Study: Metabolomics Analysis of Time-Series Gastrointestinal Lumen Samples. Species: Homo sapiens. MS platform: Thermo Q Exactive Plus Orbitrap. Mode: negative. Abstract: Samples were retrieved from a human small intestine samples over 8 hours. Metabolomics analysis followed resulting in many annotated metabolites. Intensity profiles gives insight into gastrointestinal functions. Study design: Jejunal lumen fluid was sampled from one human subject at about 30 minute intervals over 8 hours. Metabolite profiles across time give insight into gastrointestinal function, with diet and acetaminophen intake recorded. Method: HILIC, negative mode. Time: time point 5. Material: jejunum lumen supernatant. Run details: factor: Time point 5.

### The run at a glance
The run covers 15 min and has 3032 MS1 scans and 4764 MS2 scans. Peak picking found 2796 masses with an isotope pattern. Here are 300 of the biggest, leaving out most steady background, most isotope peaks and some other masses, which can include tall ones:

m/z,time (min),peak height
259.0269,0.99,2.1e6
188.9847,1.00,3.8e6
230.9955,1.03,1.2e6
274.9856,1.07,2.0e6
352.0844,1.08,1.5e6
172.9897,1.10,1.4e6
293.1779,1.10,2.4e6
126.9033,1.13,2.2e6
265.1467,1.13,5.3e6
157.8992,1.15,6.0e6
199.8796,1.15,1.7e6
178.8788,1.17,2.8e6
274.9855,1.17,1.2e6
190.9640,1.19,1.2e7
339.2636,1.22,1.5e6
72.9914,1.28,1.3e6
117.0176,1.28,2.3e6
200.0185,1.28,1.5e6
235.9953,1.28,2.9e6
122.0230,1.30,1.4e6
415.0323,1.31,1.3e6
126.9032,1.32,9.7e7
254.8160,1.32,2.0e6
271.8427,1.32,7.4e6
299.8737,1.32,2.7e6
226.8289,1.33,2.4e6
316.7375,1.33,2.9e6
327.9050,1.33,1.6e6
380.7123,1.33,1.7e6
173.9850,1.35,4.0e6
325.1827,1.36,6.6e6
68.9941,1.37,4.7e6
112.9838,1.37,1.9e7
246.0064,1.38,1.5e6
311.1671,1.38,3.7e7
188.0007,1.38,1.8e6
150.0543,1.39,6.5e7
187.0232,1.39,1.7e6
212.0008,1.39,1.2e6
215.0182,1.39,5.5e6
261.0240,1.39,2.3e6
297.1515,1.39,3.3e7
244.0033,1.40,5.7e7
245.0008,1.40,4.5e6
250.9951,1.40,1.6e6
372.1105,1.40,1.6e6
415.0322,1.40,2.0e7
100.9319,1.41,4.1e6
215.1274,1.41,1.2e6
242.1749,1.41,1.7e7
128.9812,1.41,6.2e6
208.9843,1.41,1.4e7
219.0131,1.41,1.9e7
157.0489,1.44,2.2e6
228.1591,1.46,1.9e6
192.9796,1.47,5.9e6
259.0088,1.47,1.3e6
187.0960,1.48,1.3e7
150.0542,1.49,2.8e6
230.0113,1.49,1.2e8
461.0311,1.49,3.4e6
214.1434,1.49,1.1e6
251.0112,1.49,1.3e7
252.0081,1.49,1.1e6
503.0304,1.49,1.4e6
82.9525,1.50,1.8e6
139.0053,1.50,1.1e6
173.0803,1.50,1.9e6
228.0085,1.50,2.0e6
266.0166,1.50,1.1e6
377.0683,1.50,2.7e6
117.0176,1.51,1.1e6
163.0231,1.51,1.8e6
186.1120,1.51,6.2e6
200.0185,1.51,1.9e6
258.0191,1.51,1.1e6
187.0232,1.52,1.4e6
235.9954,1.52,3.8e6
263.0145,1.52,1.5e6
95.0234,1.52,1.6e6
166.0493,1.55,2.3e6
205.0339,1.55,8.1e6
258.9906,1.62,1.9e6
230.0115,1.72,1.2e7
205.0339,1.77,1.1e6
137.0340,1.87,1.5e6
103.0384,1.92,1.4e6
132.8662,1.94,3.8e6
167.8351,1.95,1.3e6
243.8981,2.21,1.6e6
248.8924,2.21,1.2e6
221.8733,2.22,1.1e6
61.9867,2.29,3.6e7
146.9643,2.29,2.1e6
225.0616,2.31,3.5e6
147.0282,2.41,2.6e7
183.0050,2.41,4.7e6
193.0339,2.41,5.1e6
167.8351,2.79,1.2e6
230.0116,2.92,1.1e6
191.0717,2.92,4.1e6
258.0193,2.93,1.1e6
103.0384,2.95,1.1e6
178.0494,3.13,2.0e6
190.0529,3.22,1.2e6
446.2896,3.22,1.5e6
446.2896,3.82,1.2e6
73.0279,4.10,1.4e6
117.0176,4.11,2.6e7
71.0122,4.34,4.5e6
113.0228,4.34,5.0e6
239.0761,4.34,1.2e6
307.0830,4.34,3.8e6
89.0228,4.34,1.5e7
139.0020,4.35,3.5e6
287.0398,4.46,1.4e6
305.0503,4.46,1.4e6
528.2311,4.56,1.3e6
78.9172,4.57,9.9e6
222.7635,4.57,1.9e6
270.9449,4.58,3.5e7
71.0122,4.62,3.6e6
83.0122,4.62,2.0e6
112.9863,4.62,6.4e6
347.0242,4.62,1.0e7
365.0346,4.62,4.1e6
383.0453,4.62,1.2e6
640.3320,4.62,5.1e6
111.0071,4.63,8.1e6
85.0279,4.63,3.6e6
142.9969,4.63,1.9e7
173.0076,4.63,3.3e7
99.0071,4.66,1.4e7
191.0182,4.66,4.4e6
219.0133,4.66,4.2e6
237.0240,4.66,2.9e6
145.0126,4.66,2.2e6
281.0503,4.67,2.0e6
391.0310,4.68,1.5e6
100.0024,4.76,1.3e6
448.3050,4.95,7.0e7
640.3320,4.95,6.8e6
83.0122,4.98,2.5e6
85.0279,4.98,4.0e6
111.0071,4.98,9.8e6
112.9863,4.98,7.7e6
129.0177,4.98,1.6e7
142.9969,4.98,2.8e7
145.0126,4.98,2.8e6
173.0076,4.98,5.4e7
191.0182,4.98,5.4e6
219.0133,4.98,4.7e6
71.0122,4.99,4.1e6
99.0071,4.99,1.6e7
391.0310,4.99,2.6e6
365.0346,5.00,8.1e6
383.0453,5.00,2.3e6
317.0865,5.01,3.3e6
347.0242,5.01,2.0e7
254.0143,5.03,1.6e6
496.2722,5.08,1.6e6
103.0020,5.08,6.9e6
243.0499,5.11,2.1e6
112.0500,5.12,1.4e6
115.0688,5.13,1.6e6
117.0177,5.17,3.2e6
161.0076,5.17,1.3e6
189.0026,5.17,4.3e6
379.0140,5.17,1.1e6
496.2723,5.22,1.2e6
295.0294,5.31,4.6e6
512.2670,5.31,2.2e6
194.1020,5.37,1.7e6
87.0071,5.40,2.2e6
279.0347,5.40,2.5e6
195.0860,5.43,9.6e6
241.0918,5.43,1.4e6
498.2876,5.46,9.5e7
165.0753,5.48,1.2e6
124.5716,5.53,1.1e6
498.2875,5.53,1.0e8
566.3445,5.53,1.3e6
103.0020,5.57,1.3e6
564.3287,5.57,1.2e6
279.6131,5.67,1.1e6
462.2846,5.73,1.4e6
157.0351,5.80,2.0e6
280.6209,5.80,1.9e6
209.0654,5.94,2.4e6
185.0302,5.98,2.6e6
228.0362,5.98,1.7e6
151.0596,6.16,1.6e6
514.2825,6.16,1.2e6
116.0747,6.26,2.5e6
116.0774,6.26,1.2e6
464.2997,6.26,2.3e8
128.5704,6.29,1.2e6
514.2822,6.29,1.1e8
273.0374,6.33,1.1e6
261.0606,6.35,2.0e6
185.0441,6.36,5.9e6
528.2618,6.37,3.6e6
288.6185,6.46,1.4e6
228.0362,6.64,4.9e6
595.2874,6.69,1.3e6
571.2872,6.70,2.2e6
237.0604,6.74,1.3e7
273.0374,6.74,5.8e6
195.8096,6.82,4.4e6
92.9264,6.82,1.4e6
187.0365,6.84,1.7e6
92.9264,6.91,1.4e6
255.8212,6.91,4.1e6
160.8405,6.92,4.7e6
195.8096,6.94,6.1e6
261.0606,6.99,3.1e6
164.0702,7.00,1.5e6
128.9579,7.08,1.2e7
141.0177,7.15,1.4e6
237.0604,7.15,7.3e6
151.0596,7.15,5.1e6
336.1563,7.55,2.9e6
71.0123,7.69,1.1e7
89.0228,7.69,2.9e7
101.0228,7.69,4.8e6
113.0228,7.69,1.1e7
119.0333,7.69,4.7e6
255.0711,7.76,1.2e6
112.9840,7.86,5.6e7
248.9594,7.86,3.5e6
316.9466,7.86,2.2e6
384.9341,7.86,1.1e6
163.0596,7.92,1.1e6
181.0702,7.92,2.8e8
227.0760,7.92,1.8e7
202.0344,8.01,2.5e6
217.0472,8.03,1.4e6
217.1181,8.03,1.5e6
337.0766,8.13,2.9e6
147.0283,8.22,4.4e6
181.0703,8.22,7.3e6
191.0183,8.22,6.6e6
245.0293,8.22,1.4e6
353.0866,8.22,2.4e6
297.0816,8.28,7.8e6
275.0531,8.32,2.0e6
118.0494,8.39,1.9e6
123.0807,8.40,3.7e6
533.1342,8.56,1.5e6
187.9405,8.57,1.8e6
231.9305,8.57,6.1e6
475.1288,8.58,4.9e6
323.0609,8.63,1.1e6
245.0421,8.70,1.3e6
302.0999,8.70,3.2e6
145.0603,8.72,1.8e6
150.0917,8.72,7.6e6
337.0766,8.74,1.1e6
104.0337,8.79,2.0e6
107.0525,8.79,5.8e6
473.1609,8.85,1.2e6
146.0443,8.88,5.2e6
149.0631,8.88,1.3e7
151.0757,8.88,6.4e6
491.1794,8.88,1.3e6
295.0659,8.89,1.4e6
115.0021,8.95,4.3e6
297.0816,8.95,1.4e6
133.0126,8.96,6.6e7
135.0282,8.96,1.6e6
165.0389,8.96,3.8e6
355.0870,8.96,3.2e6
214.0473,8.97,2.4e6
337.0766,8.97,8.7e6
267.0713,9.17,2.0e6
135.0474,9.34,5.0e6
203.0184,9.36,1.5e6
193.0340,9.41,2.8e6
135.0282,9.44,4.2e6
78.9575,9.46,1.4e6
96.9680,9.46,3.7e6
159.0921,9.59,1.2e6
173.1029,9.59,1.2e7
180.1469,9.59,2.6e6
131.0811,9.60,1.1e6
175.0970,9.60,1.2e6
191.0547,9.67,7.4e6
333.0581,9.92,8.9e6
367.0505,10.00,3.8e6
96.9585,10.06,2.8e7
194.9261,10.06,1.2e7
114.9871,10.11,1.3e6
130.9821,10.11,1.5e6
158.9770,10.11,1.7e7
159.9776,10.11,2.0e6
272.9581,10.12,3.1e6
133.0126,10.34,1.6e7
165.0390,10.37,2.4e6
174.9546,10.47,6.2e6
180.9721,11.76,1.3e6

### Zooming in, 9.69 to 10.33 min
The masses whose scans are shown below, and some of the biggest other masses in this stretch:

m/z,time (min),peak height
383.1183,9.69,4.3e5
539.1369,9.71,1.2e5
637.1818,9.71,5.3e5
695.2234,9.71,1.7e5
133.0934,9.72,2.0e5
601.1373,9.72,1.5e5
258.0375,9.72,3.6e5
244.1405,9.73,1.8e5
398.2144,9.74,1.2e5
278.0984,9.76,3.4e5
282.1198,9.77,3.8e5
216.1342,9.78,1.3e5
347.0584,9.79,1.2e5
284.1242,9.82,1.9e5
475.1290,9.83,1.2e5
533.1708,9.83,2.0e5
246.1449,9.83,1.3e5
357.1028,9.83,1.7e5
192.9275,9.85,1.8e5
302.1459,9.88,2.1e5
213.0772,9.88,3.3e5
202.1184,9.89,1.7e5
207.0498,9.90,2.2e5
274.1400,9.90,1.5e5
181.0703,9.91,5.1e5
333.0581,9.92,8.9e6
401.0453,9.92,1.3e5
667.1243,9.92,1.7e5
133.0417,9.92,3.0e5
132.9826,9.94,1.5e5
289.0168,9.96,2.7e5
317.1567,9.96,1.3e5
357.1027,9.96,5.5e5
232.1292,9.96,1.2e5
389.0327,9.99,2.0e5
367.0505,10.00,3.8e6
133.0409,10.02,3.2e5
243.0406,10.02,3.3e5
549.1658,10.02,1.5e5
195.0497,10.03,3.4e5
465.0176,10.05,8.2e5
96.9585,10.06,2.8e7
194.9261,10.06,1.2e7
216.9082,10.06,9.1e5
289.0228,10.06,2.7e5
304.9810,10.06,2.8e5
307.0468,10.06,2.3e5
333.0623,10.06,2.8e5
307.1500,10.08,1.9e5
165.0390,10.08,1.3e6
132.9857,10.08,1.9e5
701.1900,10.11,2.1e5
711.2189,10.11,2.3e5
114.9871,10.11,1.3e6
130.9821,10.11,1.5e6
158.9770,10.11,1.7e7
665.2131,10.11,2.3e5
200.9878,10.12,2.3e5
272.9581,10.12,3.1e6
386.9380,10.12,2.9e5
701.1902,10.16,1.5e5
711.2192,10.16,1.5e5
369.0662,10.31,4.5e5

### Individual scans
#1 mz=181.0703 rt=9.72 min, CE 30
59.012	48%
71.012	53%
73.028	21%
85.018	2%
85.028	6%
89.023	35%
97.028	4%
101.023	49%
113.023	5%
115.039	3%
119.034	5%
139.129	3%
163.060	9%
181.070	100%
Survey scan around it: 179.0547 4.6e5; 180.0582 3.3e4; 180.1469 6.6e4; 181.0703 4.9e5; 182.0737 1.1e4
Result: Formula C6H14O6, ion [M-H]-. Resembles Mannitol (OCC(O)C(O)C(O)C(O)CO) but not peak for peak; possibly an isomer. Regioisomers cannot be ruled out by MS2. Class: Organic oxygen compounds > Organooxygen compounds.
Annotated peaks: 59.012 C2H3O2-; 71.012 C3H3O2-; 73.028 C3H5O2-; 85.028 C4H5O2-; 89.023 C3H5O3-; 101.023 C4H5O3-; 113.023 C5H5O3-; 119.034 C4H7O4-; 163.060 C6H11O5-; 181.070 C6H13O6- (precursor)

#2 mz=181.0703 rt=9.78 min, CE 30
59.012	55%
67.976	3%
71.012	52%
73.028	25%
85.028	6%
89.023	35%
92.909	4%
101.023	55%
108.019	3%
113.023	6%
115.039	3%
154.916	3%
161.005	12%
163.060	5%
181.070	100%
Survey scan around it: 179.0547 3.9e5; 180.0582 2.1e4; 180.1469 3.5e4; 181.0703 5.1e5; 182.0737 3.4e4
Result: Level 3: C6H14O6 | [M-H]- | Mannitol or isomer | OCC(O)C(O)C(O)C(O)CO. (Organic oxygen compounds > Organooxygen compounds).
Annotated peaks: 59.012 C2H3O2-; 71.012 C3H3O2-; 73.028 C3H5O2-; 85.028 C4H5O2-; 89.023 C3H5O3-; 101.023 C4H5O3-; 113.023 C5H5O3-; 163.060 C6H11O5-; 181.070 C6H13O6- (precursor)

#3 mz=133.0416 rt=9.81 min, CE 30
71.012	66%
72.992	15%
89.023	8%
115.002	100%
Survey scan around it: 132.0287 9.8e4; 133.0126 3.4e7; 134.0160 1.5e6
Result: Formula: undetermined. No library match. The spectrum may be mixed.

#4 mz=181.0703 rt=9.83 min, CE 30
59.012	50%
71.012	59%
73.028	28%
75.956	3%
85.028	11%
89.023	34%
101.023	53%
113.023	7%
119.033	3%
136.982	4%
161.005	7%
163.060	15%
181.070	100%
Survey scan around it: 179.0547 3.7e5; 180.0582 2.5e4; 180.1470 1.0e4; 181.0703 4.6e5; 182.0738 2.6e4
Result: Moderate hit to Mannitol, OCC(O)C(O)C(O)C(O)CO; C6H14O6 as [M-H]-. The formula is firmer than the structure. Compound class: Organic oxygen compounds > Organooxygen compounds.
Annotated peaks: 59.012 C2H3O2-; 71.012 C3H3O2-; 73.028 C3H5O2-; 85.028 C4H5O2-; 89.023 C3H5O3-; 101.023 C4H5O3-; 113.023 C5H5O3-; 119.033 C4H7O4-; 163.060 C6H11O5-; 181.070 C6H13O6- (precursor)

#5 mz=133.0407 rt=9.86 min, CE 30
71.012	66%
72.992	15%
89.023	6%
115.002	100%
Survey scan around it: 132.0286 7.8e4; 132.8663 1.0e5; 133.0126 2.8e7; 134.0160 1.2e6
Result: Formula: undetermined. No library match. The spectrum may be mixed.

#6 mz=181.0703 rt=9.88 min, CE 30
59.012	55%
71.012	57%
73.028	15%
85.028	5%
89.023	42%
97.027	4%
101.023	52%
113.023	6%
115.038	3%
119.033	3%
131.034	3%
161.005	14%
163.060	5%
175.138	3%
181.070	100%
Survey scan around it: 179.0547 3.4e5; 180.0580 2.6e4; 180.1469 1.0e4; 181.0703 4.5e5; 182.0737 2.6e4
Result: Tentative: Mannitol (C6H14O6, [M-H]-), OCC(O)C(O)C(O)C(O)CO, or a close isomer. Class: Organic oxygen compounds / Organooxygen compounds.
Annotated peaks: 59.012 C2H3O2-; 71.012 C3H3O2-; 73.028 C3H5O2-; 85.028 C4H5O2-; 89.023 C3H5O3-; 101.023 C4H5O3-; 113.023 C5H5O3-; 119.033 C4H7O4-; 131.034 C5H7O4-; 163.060 C6H11O5-; 181.070 C6H13O6- (precursor)

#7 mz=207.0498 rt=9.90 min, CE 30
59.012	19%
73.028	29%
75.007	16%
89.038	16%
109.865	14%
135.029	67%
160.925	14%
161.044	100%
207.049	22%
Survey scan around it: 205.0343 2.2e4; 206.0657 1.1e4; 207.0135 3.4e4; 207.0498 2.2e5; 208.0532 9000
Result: Composition C7H11O7-; not identified further. Estimated probability 1.00.
Annotated peaks: 59.012 C2H3O2-; 73.028 C3H5O2-; 75.007 C2H3O3-; 135.029 C4H7O5-; 161.044 C6H9O5-; 207.049 C7H11O7- (precursor)

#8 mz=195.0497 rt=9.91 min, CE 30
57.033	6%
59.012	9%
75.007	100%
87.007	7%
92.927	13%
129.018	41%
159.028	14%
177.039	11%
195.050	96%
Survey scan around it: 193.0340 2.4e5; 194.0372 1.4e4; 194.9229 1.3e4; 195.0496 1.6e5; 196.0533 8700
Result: C6H12O7, [M-H]-: Gluconic acid or an isomer (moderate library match). O=C(O)C(O)C(O)C(O)C(O)CO. Class: Organic oxygen compounds > Organooxygen compounds.
Annotated peaks: 57.033 C3H5O-; 59.012 C2H3O2-; 75.007 C2H3O3-; 87.007 C3H3O3-; 129.018 C5H5O4-; 159.028 C6H7O5-; 177.039 C6H9O6-; 195.050 C6H11O7- (precursor)

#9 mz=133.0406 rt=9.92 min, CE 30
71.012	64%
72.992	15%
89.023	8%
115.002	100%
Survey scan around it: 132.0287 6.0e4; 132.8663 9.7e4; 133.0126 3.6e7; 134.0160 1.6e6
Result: Formula: undetermined. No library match. The spectrum may be mixed.

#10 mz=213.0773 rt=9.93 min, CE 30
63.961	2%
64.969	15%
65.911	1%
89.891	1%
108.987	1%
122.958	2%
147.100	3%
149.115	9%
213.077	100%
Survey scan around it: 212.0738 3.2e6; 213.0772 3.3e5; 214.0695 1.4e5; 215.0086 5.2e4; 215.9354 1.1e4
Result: Low-mass fragments fit 149.115 C7H17O3-. Tentative formulas, best first: C7H17O5S-, score 0.29. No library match.

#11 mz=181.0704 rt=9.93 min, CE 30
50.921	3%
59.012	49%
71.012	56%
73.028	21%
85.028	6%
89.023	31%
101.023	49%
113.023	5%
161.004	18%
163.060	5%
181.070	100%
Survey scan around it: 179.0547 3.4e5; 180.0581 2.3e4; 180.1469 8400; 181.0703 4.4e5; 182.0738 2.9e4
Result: C6H14O6, [M-H]-: Mannitol or an isomer (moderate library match). C(O)C(O)C(O)C(O)C(O)CO. Compound class: Organooxygen compounds.
Annotated peaks: 59.012 C2H3O2-; 71.012 C3H3O2-; 73.028 C3H5O2-; 85.028 C4H5O2-; 89.023 C3H5O3-; 101.023 C4H5O3-; 113.023 C5H5O3-; 163.060 C6H11O5-; 181.070 C6H13O6- (precursor)

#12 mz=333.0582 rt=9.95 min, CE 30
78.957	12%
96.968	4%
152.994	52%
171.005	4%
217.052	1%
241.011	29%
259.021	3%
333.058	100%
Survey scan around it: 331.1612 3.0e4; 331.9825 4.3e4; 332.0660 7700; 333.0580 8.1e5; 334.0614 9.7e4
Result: Likely formula C9H19O11P ([M-H]-, ion C9H18O11P-). Estimated probability 1.00. Likely class: Glycerophospholipids.
Annotated peaks: 78.957 O3P-; 96.968 H2O4P-; 152.994 C3H6O5P-; 171.005 C3H8O6P-; 241.011 C6H10O8P-; 259.021 C6H12O9P-; 333.058 C9H18O11P- (precursor)
Candidates for C9H19O11P [M-H]-, with the chance of each: Glycerylphosphoinositol, O=P(O)(OCC(O)CO)OC1C(O)C(O)C(O)C(O)C1O 0.49; O=P(O)(OCC(O)CO)OC1OC(CO)C(O)C(O)C1O 0.07; O=P(O)(OC(CO)CO)OC1C(O)C(O)C(O)C(O)C1O (in silico) 0.03; other 0.41

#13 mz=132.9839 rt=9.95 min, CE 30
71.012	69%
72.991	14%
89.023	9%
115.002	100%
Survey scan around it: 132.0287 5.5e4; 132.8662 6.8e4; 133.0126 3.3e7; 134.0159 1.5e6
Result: Low-mass fragments fit 72.991 C2HO3-, 71.012 C3H3O2-. Formula: undetermined. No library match. The spectrum may be mixed.

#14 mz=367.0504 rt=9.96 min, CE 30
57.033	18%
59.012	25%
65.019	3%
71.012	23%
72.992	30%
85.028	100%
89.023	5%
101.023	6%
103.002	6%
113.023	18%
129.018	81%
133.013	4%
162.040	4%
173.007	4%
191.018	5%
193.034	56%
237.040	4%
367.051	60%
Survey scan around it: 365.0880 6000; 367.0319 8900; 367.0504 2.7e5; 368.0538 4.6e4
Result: Composition C12H15O13-; not identified further. Estimated probability 0.99.
Annotated peaks: 57.033 C3H5O-; 59.012 C2H3O2-; 71.012 C3H3O2-; 72.992 C2HO3-; 85.028 C4H5O2-; 89.023 C3H5O3-; 101.023 C4H5O3-; 103.002 C3H3O4-; 113.023 C5H5O3-; 129.018 C5H5O4-; 173.007 C6H5O6-; 191.018 C6H7O7-; 193.034 C6H9O7-; 367.051 C12H15O13- (precursor)

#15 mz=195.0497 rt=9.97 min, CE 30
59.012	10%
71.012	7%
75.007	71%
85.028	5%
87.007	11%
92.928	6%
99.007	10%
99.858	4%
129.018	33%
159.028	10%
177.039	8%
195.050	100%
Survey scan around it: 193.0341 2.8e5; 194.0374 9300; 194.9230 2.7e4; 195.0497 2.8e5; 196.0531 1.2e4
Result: Level 3: C6H12O7 | [M-H]- | Gluconic acid or isomer | O=C(O)C(O)C(O)C(O)C(O)CO. Compound class: Organooxygen compounds.
Annotated peaks: 59.012 C2H3O2-; 71.012 C3H3O2-; 75.007 C2H3O3-; 85.028 C4H5O2-; 87.007 C3H3O3-; 99.007 C4H3O3-; 129.018 C5H5O4-; 177.039 C6H9O6-; 195.050 C6H11O7- (precursor)

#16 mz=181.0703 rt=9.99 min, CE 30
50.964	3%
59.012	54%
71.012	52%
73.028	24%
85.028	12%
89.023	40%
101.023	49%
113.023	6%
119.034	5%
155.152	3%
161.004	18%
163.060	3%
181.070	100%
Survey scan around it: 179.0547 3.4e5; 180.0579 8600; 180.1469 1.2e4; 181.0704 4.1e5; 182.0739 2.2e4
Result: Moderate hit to Mannitol, OCC(O)C(O)C(O)C(O)CO; C6H14O6 as [M-H]-. The formula is firmer than the structure. A positional isomer or stereoisomer could give the same spectrum. Compound class: Organic oxygen compounds / Organooxygen compounds.
Annotated peaks: 59.012 C2H3O2-; 71.012 C3H3O2-; 73.028 C3H5O2-; 85.028 C4H5O2-; 89.023 C3H5O3-; 101.023 C4H5O3-; 113.023 C5H5O3-; 119.034 C4H7O4-; 163.060 C6H11O5-; 181.070 C6H13O6- (precursor)

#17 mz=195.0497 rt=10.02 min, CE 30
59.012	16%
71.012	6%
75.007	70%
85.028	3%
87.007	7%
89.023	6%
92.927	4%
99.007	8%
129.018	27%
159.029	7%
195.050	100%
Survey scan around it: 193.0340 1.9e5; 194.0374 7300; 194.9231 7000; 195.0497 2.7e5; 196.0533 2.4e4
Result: [M-H]- of C6H12O7. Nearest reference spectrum Gluconic acid, O=C(O)C(O)C(O)C(O)C(O)CO; the fit is partial, so an isomer is as likely. No standard was run, so an isomer is possible. Belongs to Organic oxygen compounds / Organooxygen compounds.
Annotated peaks: 59.012 C2H3O2-; 71.012 C3H3O2-; 75.007 C2H3O3-; 85.028 C4H5O2-; 87.007 C3H3O3-; 89.023 C3H5O3-; 99.007 C4H3O3-; 129.018 C5H5O4-; 159.029 C6H7O5-; 195.050 C6H11O7- (precursor)

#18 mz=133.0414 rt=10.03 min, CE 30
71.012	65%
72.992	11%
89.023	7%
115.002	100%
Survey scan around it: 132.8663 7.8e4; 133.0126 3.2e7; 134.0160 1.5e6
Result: Formula: undetermined. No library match. The spectrum may be mixed.

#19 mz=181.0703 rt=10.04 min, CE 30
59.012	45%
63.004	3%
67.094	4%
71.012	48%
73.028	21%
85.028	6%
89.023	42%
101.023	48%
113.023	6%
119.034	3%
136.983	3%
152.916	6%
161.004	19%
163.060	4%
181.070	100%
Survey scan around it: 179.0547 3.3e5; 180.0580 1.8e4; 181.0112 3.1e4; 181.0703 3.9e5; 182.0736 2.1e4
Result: Level 3: C6H14O6 | [M-H]- | Mannitol or isomer | OCC(O)C(O)C(O)C(O)CO Stereochemistry is not determined. Belongs to Organic oxygen compounds / Organooxygen compounds.
Annotated peaks: 59.012 C2H3O2-; 71.012 C3H3O2-; 73.028 C3H5O2-; 85.028 C4H5O2-; 89.023 C3H5O3-; 101.023 C4H5O3-; 113.023 C5H5O3-; 119.034 C4H7O4-; 163.060 C6H11O5-; 181.070 C6H13O6- (precursor)

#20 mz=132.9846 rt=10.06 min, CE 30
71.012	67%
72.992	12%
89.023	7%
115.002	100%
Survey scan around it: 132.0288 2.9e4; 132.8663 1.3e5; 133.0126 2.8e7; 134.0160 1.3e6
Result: Formula: undetermined. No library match. The spectrum may be mixed.

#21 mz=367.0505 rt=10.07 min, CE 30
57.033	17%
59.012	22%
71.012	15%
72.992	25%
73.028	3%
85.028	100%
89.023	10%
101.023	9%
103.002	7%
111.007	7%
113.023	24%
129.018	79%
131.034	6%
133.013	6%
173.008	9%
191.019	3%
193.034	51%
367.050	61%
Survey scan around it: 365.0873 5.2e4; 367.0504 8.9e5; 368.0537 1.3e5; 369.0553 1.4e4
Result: Likely formula C12H16O13 ([M-H]-, ion C12H15O13-). Estimated probability 0.99.
Annotated peaks: 57.033 C3H5O-; 59.012 C2H3O2-; 71.012 C3H3O2-; 72.992 C2HO3-; 85.028 C4H5O2-; 89.023 C3H5O3-; 101.023 C4H5O3-; 103.002 C3H3O4-; 111.007 C5H3O3-; 113.023 C5H5O3-; 129.018 C5H5O4-; 131.034 C5H7O4-; 133.013 C4H5O5-; 173.008 C6H5O6-; 193.034 C6H9O7-; 367.050 C12H15O13- (precursor)

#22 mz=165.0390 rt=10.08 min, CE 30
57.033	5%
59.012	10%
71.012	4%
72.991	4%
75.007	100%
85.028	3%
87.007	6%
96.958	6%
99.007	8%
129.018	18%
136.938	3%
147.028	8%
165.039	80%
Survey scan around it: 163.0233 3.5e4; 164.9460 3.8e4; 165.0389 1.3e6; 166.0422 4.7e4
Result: [M-H]- of C5H10O6, probably Xylonic acid, O=C(O)C(O)C(O)C(O)CO. Estimated probability 0.78. Likely class: Organooxygen compounds.
Annotated peaks: 57.033 C3H5O-; 59.012 C2H3O2- acetate or sugar cross-ring ion; 72.991 C2HO3-; 75.007 C2H3O3-; 87.007 C3H3O3-; 99.007 C4H3O3-; 129.018 C5H5O4-; 147.028 C5H7O5-; 165.039 C5H9O6- (precursor)
Candidates for C5H10O6 [M-H]-, with the chance of each: Xylonic acid, O=C(O)C(O)C(O)C(O)CO 0.78; other 0.22

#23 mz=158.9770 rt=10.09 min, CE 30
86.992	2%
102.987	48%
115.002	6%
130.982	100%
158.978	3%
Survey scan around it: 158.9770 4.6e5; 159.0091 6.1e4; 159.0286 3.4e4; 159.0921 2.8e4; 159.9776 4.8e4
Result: Probably not a sample metabolite as such: magnesium adduct ion, MgC3H3O6-. Estimated probability 0.86.

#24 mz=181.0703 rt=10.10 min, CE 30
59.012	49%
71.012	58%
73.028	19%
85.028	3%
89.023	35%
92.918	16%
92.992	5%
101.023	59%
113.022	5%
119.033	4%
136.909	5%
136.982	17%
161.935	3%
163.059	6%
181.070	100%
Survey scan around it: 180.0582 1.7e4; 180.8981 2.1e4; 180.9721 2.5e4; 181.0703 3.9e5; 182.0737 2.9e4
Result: [M-H]- of C6H14O6. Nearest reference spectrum Mannitol, OCC(O)C(O)C(O)C(O)CO; the fit is partial, so an isomer is as likely. Regioisomers cannot be ruled out by MS2. Class: Organic oxygen compounds / Organooxygen compounds.
Annotated peaks: 59.012 C2H3O2-; 71.012 C3H3O2-; 73.028 C3H5O2-; 85.028 C4H5O2-; 89.023 C3H5O3-; 101.023 C4H5O3-; 113.022 C5H5O3-; 119.033 C4H7O4-; 163.059 C6H11O5-; 181.070 C6H13O6- (precursor)

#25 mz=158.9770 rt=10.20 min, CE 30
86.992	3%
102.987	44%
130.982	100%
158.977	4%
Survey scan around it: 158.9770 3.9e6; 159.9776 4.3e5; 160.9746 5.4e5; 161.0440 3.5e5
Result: Probably not a sample metabolite as such: magnesium adduct ion, MgC3H3O6-. Estimated probability 0.86.

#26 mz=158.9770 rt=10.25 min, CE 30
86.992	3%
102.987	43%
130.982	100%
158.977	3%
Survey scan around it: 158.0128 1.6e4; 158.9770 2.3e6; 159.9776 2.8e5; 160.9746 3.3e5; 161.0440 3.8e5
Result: Probably not a sample metabolite as such: magnesium adduct ion, MgC3H3O6-. Estimated probability 0.86.

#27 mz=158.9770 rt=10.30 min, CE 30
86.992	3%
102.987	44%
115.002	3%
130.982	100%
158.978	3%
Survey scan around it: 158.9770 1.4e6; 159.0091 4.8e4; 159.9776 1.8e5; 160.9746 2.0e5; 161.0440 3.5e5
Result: Probably not a sample metabolite as such: magnesium adduct ion, MgC3H3O6-. Estimated probability 0.86.

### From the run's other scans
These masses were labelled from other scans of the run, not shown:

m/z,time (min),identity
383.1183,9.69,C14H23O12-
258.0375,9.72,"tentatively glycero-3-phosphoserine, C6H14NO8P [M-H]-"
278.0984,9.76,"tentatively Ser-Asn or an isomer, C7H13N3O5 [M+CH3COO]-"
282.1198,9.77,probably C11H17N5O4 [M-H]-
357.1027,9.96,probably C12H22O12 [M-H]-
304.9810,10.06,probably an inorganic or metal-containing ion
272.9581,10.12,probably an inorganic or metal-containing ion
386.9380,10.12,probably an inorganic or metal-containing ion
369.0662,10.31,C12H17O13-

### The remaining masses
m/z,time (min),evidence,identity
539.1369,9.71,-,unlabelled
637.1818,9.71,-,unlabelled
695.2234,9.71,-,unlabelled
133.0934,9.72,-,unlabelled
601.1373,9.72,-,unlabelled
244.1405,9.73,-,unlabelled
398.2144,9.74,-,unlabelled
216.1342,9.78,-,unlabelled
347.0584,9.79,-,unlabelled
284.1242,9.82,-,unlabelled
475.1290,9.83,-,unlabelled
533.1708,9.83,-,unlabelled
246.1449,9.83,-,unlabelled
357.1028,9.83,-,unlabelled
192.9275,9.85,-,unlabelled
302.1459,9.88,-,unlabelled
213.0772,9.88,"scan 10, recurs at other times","unlabelled (perhaps background, or a peak's tail)"
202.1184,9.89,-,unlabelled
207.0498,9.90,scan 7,C7H11O7-
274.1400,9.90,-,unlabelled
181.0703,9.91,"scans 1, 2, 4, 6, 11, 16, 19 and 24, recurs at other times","tentatively Mannitol or an isomer, C6H14O6 [M-H]- (perhaps background, or a peak's tail)"
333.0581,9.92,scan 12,probably C9H19O11P [M-H]-
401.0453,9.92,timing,probably [M-H+HCOONa]- of the molecule that gives 333.0581 (C9H19O11P)
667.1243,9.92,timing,probably [2M-H]- of the molecule that gives 333.0581 (C9H19O11P)
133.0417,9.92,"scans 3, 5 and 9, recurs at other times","unlabelled (perhaps background, or a peak's tail)"
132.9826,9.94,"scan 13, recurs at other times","unlabelled (perhaps background, or a peak's tail)"
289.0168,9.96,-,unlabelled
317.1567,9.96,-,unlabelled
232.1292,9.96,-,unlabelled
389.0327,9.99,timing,probably [M+Na-2H]- of the molecule that gives 367.0505 (C12H16O13)
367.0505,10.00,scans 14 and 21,probably C12H16O13 [M-H]-
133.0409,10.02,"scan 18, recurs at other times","unlabelled (perhaps background, or a peak's tail)"
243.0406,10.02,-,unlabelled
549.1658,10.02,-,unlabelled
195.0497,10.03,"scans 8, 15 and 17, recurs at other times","tentatively Gluconic acid or an isomer, C6H12O7 [M-H]- (perhaps background, or a peak's tail)"
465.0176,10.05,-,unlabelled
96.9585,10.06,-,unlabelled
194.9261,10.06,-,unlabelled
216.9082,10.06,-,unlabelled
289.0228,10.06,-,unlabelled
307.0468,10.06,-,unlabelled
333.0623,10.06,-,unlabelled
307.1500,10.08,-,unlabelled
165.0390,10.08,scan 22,"likely Xylonic acid, C5H10O6 [M-H]-"
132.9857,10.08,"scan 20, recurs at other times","unlabelled (perhaps background, or a peak's tail)"
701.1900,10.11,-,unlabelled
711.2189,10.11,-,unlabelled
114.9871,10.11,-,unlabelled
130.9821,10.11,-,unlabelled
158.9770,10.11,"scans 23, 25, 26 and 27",probably a magnesium adduct ion
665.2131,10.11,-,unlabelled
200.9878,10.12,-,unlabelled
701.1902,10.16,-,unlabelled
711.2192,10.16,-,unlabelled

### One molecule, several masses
- At 9.92 min, 3 masses probably come from one molecule, C9H19O11P: 333.0581 [M-H]-, 401.0453 [M-H+HCOONa]- and 667.1243 [2M-H]-.
- At 10.00 min, 2 masses probably come from one molecule, C12H16O13: 367.0505 [M-H]- and 389.0327 [M+Na-2H]-.